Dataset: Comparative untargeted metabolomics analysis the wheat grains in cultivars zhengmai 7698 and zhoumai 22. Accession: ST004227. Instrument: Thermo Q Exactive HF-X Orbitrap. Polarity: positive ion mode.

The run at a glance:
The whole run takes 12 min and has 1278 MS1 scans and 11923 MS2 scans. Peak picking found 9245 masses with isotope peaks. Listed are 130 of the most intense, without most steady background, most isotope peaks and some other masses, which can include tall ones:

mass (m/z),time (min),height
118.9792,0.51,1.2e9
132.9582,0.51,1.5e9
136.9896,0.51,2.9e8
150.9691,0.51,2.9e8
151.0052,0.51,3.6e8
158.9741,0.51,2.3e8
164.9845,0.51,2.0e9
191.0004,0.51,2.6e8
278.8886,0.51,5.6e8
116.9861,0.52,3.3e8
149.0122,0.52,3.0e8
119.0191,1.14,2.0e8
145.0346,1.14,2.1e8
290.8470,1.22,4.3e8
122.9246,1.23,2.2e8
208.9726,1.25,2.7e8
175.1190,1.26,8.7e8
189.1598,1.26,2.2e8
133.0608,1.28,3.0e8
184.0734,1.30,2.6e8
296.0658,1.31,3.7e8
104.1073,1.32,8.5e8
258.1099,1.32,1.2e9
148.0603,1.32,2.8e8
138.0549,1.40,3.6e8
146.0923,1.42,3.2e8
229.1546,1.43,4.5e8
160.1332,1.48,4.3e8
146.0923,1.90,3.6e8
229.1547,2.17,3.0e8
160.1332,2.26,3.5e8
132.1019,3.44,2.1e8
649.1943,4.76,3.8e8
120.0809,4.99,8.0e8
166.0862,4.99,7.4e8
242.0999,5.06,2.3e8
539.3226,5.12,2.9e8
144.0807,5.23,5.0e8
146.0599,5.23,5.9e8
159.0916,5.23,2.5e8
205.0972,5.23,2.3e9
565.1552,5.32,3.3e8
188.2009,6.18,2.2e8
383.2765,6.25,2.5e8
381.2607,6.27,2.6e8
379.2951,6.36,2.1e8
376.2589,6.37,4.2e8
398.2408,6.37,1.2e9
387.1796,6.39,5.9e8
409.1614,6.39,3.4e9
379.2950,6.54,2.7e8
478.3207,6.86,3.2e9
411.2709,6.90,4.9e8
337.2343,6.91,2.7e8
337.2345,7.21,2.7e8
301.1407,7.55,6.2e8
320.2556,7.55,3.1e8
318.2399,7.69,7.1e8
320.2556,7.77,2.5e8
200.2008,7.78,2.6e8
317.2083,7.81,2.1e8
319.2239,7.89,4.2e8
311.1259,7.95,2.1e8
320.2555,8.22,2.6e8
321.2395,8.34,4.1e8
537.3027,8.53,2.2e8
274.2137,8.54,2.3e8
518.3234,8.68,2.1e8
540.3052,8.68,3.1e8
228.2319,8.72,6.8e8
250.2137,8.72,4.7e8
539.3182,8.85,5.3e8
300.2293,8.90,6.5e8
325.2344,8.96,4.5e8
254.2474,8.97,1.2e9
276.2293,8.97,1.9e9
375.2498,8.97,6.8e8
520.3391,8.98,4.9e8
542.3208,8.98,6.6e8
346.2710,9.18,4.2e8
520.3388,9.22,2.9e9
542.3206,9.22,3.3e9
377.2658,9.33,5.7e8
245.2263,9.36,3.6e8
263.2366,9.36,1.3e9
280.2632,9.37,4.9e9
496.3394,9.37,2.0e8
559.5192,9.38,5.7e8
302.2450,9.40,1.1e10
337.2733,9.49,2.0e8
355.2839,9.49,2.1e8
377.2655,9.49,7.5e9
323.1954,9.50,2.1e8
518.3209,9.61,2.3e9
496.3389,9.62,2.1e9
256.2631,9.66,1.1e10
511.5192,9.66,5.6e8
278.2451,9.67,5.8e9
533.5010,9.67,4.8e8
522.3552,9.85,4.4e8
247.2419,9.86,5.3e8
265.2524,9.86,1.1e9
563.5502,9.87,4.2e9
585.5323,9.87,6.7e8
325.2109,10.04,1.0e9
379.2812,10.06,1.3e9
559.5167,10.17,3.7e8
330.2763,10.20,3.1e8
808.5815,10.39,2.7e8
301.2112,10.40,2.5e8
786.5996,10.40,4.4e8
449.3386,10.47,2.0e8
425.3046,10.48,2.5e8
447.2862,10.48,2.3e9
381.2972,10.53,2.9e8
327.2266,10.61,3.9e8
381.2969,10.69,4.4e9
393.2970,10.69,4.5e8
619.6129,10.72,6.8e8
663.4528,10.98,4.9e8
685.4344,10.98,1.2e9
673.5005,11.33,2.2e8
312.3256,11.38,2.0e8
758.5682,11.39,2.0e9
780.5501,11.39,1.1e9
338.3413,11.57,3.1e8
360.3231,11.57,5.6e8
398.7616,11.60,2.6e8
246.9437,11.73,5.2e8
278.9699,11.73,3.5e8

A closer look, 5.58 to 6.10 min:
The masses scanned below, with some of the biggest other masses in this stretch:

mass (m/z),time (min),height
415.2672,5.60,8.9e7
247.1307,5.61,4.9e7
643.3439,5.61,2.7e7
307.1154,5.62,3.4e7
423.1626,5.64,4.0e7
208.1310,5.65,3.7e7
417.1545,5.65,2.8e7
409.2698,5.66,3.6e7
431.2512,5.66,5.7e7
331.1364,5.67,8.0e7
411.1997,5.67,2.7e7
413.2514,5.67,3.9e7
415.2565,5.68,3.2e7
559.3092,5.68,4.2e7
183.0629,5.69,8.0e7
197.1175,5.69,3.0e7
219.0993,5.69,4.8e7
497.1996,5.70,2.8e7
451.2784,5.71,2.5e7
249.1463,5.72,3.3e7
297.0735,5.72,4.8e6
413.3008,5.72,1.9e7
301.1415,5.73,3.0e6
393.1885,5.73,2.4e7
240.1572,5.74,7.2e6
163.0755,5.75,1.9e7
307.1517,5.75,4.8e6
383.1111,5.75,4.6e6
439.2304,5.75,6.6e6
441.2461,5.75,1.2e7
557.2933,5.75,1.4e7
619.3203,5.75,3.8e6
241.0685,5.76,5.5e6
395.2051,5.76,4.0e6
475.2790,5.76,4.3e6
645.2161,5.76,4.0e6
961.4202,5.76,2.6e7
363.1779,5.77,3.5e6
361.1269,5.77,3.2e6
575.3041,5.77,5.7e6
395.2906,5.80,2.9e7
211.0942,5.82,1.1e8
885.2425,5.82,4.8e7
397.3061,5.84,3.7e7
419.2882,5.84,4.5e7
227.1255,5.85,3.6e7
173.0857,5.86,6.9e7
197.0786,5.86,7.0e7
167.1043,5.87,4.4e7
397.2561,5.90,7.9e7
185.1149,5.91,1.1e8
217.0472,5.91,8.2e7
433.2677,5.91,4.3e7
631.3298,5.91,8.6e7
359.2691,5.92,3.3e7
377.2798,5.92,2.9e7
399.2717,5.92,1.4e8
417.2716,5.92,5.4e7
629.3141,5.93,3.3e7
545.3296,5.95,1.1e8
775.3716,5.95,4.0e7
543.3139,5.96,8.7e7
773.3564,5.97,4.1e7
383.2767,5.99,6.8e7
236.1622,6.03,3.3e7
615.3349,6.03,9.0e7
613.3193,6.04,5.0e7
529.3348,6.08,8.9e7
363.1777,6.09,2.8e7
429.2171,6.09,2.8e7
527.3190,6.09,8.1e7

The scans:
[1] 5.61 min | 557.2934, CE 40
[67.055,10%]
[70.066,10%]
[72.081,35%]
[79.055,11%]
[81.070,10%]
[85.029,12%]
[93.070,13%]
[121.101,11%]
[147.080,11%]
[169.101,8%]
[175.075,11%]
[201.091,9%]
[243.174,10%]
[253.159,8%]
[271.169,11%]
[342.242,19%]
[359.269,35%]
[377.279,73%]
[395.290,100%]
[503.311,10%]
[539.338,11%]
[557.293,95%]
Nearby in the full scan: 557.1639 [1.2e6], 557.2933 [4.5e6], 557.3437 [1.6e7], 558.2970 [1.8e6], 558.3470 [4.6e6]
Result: By mass alone: 169.101 C13H13+, 121.101 C9H13+, 93.070 C7H9+, 85.029 C4H5O2+, 81.070 C6H9+, 79.055 C6H7+, 72.081 C4H10N+, 70.066 C4H8N+, 67.055 C5H7+. The spectrum may be mixed.

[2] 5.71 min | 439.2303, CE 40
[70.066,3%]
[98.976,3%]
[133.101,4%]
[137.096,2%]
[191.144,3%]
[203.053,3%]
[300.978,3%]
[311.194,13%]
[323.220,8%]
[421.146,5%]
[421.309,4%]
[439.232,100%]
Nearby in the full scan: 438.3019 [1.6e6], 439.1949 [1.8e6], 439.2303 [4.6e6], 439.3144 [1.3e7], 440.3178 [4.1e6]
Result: By mass alone: 133.101 C10H13+, 70.066 C4H8N+. The spectrum may be mixed.

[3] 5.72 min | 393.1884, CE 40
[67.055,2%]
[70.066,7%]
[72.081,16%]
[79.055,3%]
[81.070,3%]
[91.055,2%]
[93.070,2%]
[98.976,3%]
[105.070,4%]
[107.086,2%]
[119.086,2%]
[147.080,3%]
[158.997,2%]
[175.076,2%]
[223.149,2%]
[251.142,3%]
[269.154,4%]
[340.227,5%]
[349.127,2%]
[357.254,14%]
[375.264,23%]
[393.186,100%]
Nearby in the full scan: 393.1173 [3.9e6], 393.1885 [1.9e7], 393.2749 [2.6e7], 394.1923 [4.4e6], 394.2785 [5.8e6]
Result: By mass alone: 119.086 C9H11+, 107.086 C8H11+, 105.070 C8H9+, 93.070 C7H9+, 91.055 C7H7+, 81.070 C6H9+, 79.055 C6H7+, 72.081 C4H10N+, 70.066 C4H8N+, 67.055 C5H7+. The spectrum may be mixed.

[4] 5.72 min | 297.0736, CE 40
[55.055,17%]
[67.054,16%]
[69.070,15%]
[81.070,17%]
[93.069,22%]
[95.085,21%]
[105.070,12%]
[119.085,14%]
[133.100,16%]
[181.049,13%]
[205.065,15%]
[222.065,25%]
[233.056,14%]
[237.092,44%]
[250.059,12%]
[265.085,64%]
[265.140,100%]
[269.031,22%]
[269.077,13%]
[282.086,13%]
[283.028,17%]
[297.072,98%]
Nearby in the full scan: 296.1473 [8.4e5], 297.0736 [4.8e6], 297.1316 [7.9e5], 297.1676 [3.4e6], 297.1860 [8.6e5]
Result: Best ion formula, uncertain: C15H14NaO5+. The spectrum may be mixed.

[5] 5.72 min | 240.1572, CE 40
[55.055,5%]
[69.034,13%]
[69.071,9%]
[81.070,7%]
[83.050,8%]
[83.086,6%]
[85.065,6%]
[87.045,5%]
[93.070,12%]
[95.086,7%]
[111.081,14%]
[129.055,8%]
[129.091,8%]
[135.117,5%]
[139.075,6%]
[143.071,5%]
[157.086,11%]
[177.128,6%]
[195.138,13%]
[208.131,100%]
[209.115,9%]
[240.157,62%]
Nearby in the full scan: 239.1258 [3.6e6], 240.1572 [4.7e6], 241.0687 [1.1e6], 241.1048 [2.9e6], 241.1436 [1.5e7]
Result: Ion formula C11H23NNaO3+; adduct and structure open. This ion alone may not settle the call. Estimated probability 0.92.
Annotated peaks: 55.055 C4H7+ (loss of C7H16NNaO3); 69.034 C4H5O+; 69.071 C5H9+ (loss of C6H14NNaO3); 81.070 C6H9+; 83.050 C5H7O+; 83.086 C6H11+ (loss of C5H12NNaO3); 85.065 C5H9O+ (loss of C6H14NNaO2); 87.045 C4H7O2+ (loss of C7H16NNaO); 93.070 C7H9+; 95.086 C7H11+; 111.081 C7H11O+; 129.055 C6H9O3+; 129.091 C7H13O2+ (loss of C4H10NNaO); 135.117 C10H15+; 139.075 C8H11O2+; 143.071 C7H11O3+; 157.086 C8H13O3+; 208.131 C10H19NNaO2+ (loss of CH4O); 209.115 C10H18NaO3+ (loss of CH5N); 240.157 precursor

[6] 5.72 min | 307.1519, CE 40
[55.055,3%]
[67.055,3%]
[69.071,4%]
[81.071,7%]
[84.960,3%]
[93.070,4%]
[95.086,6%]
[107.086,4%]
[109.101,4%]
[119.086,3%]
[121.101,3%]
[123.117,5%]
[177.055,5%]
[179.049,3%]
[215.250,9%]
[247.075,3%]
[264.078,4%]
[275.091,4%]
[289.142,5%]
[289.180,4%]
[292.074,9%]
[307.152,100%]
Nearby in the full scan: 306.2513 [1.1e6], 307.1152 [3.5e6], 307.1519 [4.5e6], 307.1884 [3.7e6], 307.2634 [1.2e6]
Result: C15H24NaO5+; most likely C15H24O5 as [M+Na]+. No structure assigned. Estimated probability 0.74. The spectrum may be mixed.
Annotated peaks: 55.055 C4H7+; 67.055 C5H7+; 69.071 C5H9+; 81.071 C6H9+; 93.070 C7H9+; 95.086 C7H11+; 107.086 C8H11+; 109.101 C8H13+ (loss of C7H11NaO5); 119.086 C9H11+ (loss of C6H13NaO5); 121.101 C9H13+ (loss of C6H11NaO5); 123.117 C9H15+ (loss of C6H9NaO5); 289.142 C15H22NaO4+ (loss of H2O); 307.152 precursor

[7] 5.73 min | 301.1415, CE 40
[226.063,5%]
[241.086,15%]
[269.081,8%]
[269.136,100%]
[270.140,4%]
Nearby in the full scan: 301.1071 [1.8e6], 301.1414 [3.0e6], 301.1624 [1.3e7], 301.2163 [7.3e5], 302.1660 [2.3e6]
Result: Best ion formula, uncertain: C16H22NaO4+. This scan alone may not settle the call. The spectrum may be mixed.

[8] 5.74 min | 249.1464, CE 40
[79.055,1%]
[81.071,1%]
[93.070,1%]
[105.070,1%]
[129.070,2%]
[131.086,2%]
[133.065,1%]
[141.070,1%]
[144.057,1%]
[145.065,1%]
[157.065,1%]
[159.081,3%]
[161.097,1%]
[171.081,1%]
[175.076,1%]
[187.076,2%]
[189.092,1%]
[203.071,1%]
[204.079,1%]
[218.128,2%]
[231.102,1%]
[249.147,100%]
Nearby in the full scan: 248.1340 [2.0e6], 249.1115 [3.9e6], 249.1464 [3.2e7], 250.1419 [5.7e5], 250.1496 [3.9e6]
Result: Ion formula C13H22NaO3+; adduct and structure open. This ion alone may not settle the call.

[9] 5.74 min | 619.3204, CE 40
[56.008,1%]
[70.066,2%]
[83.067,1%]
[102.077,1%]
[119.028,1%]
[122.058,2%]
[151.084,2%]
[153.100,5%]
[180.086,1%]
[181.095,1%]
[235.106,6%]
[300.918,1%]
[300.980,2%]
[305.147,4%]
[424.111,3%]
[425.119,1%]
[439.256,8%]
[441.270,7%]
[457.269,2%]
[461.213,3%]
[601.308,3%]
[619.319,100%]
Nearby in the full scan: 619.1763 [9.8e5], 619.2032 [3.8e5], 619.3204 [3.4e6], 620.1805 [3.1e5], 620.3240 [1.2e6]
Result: Neutral losses: C6H10O5 to 457.269, C6H12O6 to 439.256. By mass alone: 70.066 C4H8N+.

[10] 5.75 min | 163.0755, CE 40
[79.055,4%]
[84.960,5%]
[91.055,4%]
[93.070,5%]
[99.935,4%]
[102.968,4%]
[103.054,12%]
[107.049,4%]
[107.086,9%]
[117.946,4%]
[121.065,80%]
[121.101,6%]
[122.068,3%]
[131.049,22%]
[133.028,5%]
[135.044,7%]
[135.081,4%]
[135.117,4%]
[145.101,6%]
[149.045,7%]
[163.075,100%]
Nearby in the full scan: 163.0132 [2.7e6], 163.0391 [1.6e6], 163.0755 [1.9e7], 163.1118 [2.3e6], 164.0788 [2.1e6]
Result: Ion formula C10H11O2+; adduct and structure open. Estimated probability 1.00.
Annotated peaks: 79.055 C6H7+ (loss of C4H4O2); 91.055 C7H7+ (loss of C3H4O2); 93.070 C7H9+ (loss of C3H2O2); 103.054 C8H7+ (loss of C2H4O2); 107.049 C7H7O+ (loss of C3H4O); 107.086 C8H11+ (loss of C2O2); 121.065 C8H9O+ (loss of C2H2O); 131.049 C9H7O+ (loss of CH4O); 133.028 C8H5O2+ (loss of C2H6); 135.044 C8H7O2+ (loss of C2H4); 135.081 C9H11O+ (loss of CO); 163.075 precursor

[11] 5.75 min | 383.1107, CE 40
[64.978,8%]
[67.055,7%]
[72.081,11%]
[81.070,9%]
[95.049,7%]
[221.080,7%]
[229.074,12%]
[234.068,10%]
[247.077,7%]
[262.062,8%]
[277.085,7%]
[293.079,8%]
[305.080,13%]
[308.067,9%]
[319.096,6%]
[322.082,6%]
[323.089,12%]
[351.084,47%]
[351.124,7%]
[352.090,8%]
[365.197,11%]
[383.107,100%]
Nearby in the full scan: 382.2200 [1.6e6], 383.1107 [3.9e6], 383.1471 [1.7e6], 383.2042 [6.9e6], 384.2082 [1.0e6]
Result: By mass alone: 81.070 C6H9+, 72.081 C4H10N+, 67.055 C5H7+. The spectrum may be mixed.

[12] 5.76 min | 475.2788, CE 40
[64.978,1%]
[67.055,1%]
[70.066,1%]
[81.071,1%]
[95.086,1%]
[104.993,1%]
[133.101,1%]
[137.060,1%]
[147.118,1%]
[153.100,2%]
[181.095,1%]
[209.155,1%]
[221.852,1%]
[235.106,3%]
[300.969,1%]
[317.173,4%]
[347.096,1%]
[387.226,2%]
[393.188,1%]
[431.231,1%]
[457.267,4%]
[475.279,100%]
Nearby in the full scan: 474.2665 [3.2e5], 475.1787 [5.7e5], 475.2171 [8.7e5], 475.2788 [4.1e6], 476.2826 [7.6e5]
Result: By mass alone: 147.118 C11H15+, 133.101 C10H13+, 95.086 C7H11+, 81.071 C6H9+, 70.066 C4H8N+, 67.055 C5H7+. Candidate ion formulas, none certain: C24H40N2NaO6+ 0.35.

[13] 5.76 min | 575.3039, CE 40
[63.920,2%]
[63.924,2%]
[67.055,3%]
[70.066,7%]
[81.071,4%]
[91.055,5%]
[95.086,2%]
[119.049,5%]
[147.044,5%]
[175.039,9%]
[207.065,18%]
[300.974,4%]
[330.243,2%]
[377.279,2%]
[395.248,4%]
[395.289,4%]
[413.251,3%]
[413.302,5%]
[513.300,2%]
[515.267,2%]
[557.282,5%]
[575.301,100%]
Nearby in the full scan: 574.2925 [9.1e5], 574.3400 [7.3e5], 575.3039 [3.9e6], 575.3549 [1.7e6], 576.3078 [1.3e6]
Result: Neutral losses: C6H10O5 to 413.251. By mass alone: 95.086 C7H11+, 91.055 C7H7+, 81.071 C6H9+, 70.066 C4H8N+, 67.055 C5H7+.

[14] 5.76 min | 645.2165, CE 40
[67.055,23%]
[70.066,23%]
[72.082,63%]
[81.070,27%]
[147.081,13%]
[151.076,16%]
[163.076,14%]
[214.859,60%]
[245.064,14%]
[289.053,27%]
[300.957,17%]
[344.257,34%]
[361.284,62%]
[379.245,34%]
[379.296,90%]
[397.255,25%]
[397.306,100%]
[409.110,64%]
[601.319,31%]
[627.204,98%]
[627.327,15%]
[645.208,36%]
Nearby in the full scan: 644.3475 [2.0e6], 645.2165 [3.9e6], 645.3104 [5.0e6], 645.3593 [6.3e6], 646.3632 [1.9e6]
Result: By mass alone: 81.070 C6H9+, 72.082 C4H10N+, 70.066 C4H8N+, 67.055 C5H7+. The spectrum may be mixed.

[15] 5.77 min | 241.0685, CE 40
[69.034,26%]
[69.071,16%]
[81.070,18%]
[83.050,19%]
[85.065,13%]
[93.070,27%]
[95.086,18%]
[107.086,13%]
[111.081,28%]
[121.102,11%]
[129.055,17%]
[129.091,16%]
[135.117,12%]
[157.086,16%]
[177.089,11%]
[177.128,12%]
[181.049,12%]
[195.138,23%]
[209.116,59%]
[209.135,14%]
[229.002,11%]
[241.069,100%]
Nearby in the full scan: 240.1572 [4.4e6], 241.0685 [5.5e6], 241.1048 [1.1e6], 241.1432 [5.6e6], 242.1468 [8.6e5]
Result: C9H14NaO6+; most likely C9H14O6 as [M+Na]+. No structure assigned. This scan alone may not settle the call. Estimated probability 0.76. The spectrum may be mixed.
Annotated peaks: 69.034 C4H5O+ (loss of C5H9NaO5); 69.071 C5H9+ (loss of C4H5NaO6); 81.070 C6H9+ (loss of C3H5NaO6); 83.050 C5H7O+ (loss of C4H7NaO5); 85.065 C5H9O+ (loss of C4H5NaO5); 93.070 C7H9+ (loss of C2H5NaO6); 95.086 C7H11+ (loss of C2H3NaO6); 111.081 C7H11O+ (loss of C2H3NaO5); 129.055 C6H9O3+ (loss of C3H5NaO3); 129.091 C7H13O2+ (loss of C2HNaO4); 157.086 C8H13O3+ (loss of CHNaO3); 181.049 C9H9O4+; 241.069 precursor

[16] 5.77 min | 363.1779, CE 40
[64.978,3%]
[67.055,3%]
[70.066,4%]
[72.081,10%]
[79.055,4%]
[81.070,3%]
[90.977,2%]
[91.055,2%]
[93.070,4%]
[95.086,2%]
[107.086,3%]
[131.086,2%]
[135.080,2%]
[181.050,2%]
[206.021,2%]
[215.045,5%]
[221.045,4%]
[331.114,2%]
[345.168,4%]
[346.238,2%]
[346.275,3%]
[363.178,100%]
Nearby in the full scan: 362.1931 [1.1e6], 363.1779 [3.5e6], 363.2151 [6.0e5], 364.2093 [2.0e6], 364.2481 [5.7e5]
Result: Neutral losses: H2O to 345.168. By mass alone: 131.086 C10H11+, 107.086 C8H11+, 95.086 C7H11+, 93.070 C7H9+, 91.055 C7H7+, 81.070 C6H9+, 79.055 C6H7+, 72.081 C4H10N+, 70.066 C4H8N+, 67.055 C5H7+.

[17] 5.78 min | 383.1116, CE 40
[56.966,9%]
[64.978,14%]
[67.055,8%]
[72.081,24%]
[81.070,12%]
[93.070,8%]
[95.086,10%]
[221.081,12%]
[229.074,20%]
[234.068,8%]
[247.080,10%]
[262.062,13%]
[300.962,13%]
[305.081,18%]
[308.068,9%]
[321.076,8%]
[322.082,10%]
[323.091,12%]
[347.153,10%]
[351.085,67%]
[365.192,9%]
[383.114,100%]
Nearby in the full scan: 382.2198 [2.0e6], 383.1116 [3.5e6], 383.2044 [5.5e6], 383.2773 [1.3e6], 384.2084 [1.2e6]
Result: Best ion formula, uncertain: C21H19O7+. This scan alone may not settle the call. The spectrum may be mixed.

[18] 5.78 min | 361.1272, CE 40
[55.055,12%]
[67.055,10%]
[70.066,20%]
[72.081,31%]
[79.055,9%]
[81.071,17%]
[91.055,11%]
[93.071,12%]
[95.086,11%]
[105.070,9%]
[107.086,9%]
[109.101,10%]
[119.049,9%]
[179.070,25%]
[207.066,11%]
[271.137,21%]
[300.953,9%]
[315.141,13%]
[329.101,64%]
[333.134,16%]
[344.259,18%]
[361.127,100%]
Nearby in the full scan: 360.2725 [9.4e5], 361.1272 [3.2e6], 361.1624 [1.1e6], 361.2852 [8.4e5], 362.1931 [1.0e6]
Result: Neutral losses: CH4O to 329.101. By mass alone: 109.101 C8H13+, 107.086 C8H11+, 105.070 C8H9+, 95.086 C7H11+, 93.071 C7H9+, 91.055 C7H7+, 81.071 C6H9+, 79.055 C6H7+, 72.081 C4H10N+, 70.066 C4H8N+, 67.055 C5H7+, 55.055 C4H7+. The spectrum may be mixed.

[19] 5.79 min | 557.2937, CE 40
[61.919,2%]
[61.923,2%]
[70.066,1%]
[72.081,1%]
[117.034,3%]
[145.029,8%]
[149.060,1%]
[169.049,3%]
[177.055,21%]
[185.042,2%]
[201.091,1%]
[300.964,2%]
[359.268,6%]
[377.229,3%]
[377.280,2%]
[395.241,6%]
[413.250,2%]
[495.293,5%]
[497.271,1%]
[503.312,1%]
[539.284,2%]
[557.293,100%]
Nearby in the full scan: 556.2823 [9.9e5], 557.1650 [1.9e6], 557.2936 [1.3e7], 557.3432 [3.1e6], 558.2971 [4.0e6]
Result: C26H46NaO11+; most likely C26H46O11 as [M+Na]+. No structure assigned. This scan alone may not settle the call. Estimated probability 0.72.
Annotated peaks: 117.034 C8H5O+; 145.029 C9H5O2+; 149.060 C9H9O2+; 169.049 C8H9O4+; 177.055 C10H9O3+; 185.042 C6H10NaO5+; 201.091 C13H13O2+; 395.241 C20H36NaO6+ (loss of C6H10O5); 495.293 C25H44NaO8+ (loss of CH2O3); 497.271 C24H42NaO9+ (loss of C2H4O2); 539.284 C26H44NaO10+ (loss of H2O); 557.293 precursor

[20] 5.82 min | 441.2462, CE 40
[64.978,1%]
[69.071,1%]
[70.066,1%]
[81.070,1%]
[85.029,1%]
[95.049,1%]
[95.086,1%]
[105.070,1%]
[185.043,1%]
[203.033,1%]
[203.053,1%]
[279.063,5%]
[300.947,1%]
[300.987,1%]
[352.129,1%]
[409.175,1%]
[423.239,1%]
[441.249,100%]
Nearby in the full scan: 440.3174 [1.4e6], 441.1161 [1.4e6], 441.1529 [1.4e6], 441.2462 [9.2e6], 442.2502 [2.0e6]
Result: By mass alone: 105.070 C8H9+, 95.086 C7H11+, 95.049 C6H7O+, 85.029 C4H5O2+, 81.070 C6H9+, 70.066 C4H8N+, 69.071 C5H9+.

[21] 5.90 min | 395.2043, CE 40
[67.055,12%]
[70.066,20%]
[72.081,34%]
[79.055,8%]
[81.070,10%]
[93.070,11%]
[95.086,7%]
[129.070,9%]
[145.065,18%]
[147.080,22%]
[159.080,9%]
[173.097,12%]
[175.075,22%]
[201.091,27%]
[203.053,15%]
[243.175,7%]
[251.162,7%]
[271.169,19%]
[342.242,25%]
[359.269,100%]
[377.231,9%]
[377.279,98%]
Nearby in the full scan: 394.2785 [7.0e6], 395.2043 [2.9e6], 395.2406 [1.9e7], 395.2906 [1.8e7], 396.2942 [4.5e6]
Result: By mass alone: 129.070 C10H9+, 95.086 C7H11+, 93.070 C7H9+, 81.070 C6H9+, 79.055 C6H7+, 72.081 C4H10N+, 70.066 C4H8N+, 67.055 C5H7+. The spectrum may be mixed.

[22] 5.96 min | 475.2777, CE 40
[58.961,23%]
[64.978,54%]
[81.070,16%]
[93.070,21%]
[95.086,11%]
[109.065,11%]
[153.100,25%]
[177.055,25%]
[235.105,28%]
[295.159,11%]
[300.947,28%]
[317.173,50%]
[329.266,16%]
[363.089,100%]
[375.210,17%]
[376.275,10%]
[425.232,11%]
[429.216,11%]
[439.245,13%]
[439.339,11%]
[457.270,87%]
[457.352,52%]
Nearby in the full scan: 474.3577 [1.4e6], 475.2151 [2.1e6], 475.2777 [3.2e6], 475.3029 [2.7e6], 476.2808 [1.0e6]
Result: Neutral losses: H2O to 457.270. By mass alone: 109.065 C7H9O+, 95.086 C7H11+, 93.070 C7H9+, 81.070 C6H9+. The spectrum may be mixed.

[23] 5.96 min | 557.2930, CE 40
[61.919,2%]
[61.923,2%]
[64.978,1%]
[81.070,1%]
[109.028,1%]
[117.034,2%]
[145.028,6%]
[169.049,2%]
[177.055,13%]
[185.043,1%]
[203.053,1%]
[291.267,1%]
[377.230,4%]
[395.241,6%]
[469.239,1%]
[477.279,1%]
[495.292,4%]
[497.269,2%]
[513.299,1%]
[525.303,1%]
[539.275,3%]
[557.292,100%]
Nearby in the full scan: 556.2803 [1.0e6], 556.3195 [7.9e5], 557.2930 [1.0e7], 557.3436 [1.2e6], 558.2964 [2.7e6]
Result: C26H46NaO11+; most likely C26H46O11 as [M+Na]+. No structure assigned. Estimated probability 0.77.
Annotated peaks: 81.070 C6H9+; 109.028 C6H5O2+; 117.034 C8H5O+; 145.028 C9H5O2+; 169.049 C8H9O4+; 177.055 C10H9O3+; 185.043 C6H10NaO5+; 203.053 C6H12NaO6+; 291.267 C18H36NaO+; 377.230 C20H34NaO5+ (loss of C6H12O6); 395.241 C20H36NaO6+ (loss of C6H10O5); 557.292 precursor

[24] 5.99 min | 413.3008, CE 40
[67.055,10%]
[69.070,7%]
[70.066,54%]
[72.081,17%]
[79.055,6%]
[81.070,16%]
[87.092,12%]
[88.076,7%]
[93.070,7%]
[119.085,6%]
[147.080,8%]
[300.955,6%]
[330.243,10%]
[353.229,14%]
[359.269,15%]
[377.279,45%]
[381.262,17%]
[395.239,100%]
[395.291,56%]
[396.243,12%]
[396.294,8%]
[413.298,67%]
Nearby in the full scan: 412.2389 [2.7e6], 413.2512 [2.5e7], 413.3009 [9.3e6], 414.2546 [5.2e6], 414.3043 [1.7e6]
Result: Best ion formula, uncertain: C22H41N2O5+. This ion alone may not settle the call. Estimated probability 0.59. The spectrum may be mixed.
Annotated peaks: 67.055 C5H7+; 69.070 C5H9+; 70.066 C4H8N+; 72.081 C4H10N+; 79.055 C6H7+; 81.070 C6H9+; 87.092 C4H11N2+; 88.076 C4H10NO+; 93.070 C7H9+; 119.085 C9H11+; 147.080 C10H11O+; 330.243 C21H32NO2+; 359.269 C22H35N2O2+ (loss of 3 H2O); 377.279 C22H37N2O3+ (loss of 2 H2O); 395.291 C22H39N2O4+ (loss of H2O); 413.298 precursor

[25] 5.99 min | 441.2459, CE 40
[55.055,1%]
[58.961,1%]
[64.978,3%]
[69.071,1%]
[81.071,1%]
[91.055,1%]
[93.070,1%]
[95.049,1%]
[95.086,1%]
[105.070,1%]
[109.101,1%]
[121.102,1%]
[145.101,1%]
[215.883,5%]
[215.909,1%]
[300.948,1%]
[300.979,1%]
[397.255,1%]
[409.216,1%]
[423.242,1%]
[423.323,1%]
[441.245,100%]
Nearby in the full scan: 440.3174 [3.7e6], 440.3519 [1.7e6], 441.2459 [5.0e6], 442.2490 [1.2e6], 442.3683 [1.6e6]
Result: Best ion formula, uncertain: C21H38NaO8+. This ion alone may not settle the call.

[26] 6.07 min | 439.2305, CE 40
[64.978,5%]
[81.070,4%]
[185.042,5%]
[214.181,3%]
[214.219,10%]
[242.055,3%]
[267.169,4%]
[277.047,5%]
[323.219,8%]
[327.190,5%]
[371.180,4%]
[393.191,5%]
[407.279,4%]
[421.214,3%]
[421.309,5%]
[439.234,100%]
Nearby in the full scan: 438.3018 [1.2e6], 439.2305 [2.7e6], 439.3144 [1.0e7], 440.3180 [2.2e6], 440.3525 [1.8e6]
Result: Best ion formula, uncertain: C21H36NaO8+. This scan alone may not settle the call. The spectrum may be mixed.

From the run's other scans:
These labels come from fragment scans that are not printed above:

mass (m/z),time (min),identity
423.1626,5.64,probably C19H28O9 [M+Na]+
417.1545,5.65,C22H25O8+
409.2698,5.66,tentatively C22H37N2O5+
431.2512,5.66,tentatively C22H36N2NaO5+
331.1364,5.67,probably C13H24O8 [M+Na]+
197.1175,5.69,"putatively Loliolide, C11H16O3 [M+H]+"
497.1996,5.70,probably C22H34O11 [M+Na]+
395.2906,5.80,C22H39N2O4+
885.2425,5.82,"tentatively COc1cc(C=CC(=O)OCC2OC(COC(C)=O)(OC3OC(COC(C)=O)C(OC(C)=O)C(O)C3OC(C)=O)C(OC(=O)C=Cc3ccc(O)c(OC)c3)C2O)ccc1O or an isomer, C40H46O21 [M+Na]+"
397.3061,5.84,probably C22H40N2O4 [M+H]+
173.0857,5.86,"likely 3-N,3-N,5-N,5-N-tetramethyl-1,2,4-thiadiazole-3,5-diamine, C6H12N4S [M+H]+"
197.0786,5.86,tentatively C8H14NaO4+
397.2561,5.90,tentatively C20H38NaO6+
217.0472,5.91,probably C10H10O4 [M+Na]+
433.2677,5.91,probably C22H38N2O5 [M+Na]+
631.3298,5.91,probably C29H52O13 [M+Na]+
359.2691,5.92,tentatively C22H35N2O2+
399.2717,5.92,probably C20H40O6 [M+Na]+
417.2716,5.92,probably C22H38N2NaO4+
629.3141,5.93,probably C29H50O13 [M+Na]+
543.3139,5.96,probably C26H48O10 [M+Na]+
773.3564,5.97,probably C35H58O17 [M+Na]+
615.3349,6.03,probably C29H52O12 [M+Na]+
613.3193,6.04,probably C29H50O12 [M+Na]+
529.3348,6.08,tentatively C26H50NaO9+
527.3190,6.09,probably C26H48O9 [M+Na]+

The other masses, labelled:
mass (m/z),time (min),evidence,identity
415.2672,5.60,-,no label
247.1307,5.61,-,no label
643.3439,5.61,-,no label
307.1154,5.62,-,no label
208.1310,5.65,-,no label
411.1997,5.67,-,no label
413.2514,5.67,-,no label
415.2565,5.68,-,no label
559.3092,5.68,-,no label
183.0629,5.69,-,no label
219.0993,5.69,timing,probably [M+Na]+ of the molecule that gives 197.1175 (putatively Loliolide)
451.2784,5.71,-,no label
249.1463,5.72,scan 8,probably C13H22NaO3+
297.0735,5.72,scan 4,tentatively C15H14NaO5+ (the spectrum may be mixed)
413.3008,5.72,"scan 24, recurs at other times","tentatively C22H41N2O5+ (the spectrum may be mixed) (perhaps background, or a peak's tail)"
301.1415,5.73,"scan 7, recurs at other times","tentatively C16H22NaO4+ (the spectrum may be mixed) (perhaps background, or a peak's tail)"
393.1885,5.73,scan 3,no label
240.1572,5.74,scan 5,probably C11H23NNaO3+
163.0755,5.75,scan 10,C10H11O2+
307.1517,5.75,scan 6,probably C15H24O5 [M+Na]+ (the spectrum may be mixed)
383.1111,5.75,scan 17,tentatively C21H19O7+ (the spectrum may be mixed)
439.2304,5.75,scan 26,tentatively C21H36NaO8+ (the spectrum may be mixed)
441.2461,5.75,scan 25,tentatively C21H38NaO8+
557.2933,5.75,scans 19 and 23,probably C26H46O11 [M+Na]+
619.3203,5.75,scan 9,no label
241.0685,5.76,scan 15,probably C9H14O6 [M+Na]+ (the spectrum may be mixed)
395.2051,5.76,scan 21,no label
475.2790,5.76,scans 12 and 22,no label
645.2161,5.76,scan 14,no label
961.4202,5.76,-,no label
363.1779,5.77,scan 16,no label
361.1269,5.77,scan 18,no label
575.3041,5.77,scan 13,no label
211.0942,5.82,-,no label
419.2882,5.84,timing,probably [M+Na]+ of the molecule that gives 397.3061 (C22H40N2O4)
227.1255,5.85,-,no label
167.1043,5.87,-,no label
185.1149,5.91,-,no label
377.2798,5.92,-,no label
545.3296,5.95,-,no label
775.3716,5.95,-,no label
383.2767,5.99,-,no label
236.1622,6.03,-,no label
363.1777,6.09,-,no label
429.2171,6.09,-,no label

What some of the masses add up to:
- At 5.69 min, 2 masses probably come from one molecule, putatively Loliolide (C11H16O3): 197.1175 [M+H]+ and 219.0993 [M+Na]+.
- At 5.84 min, 2 masses probably come from one molecule, C22H40N2O4: 397.3061 [M+H]+ and 419.2882 [M+Na]+.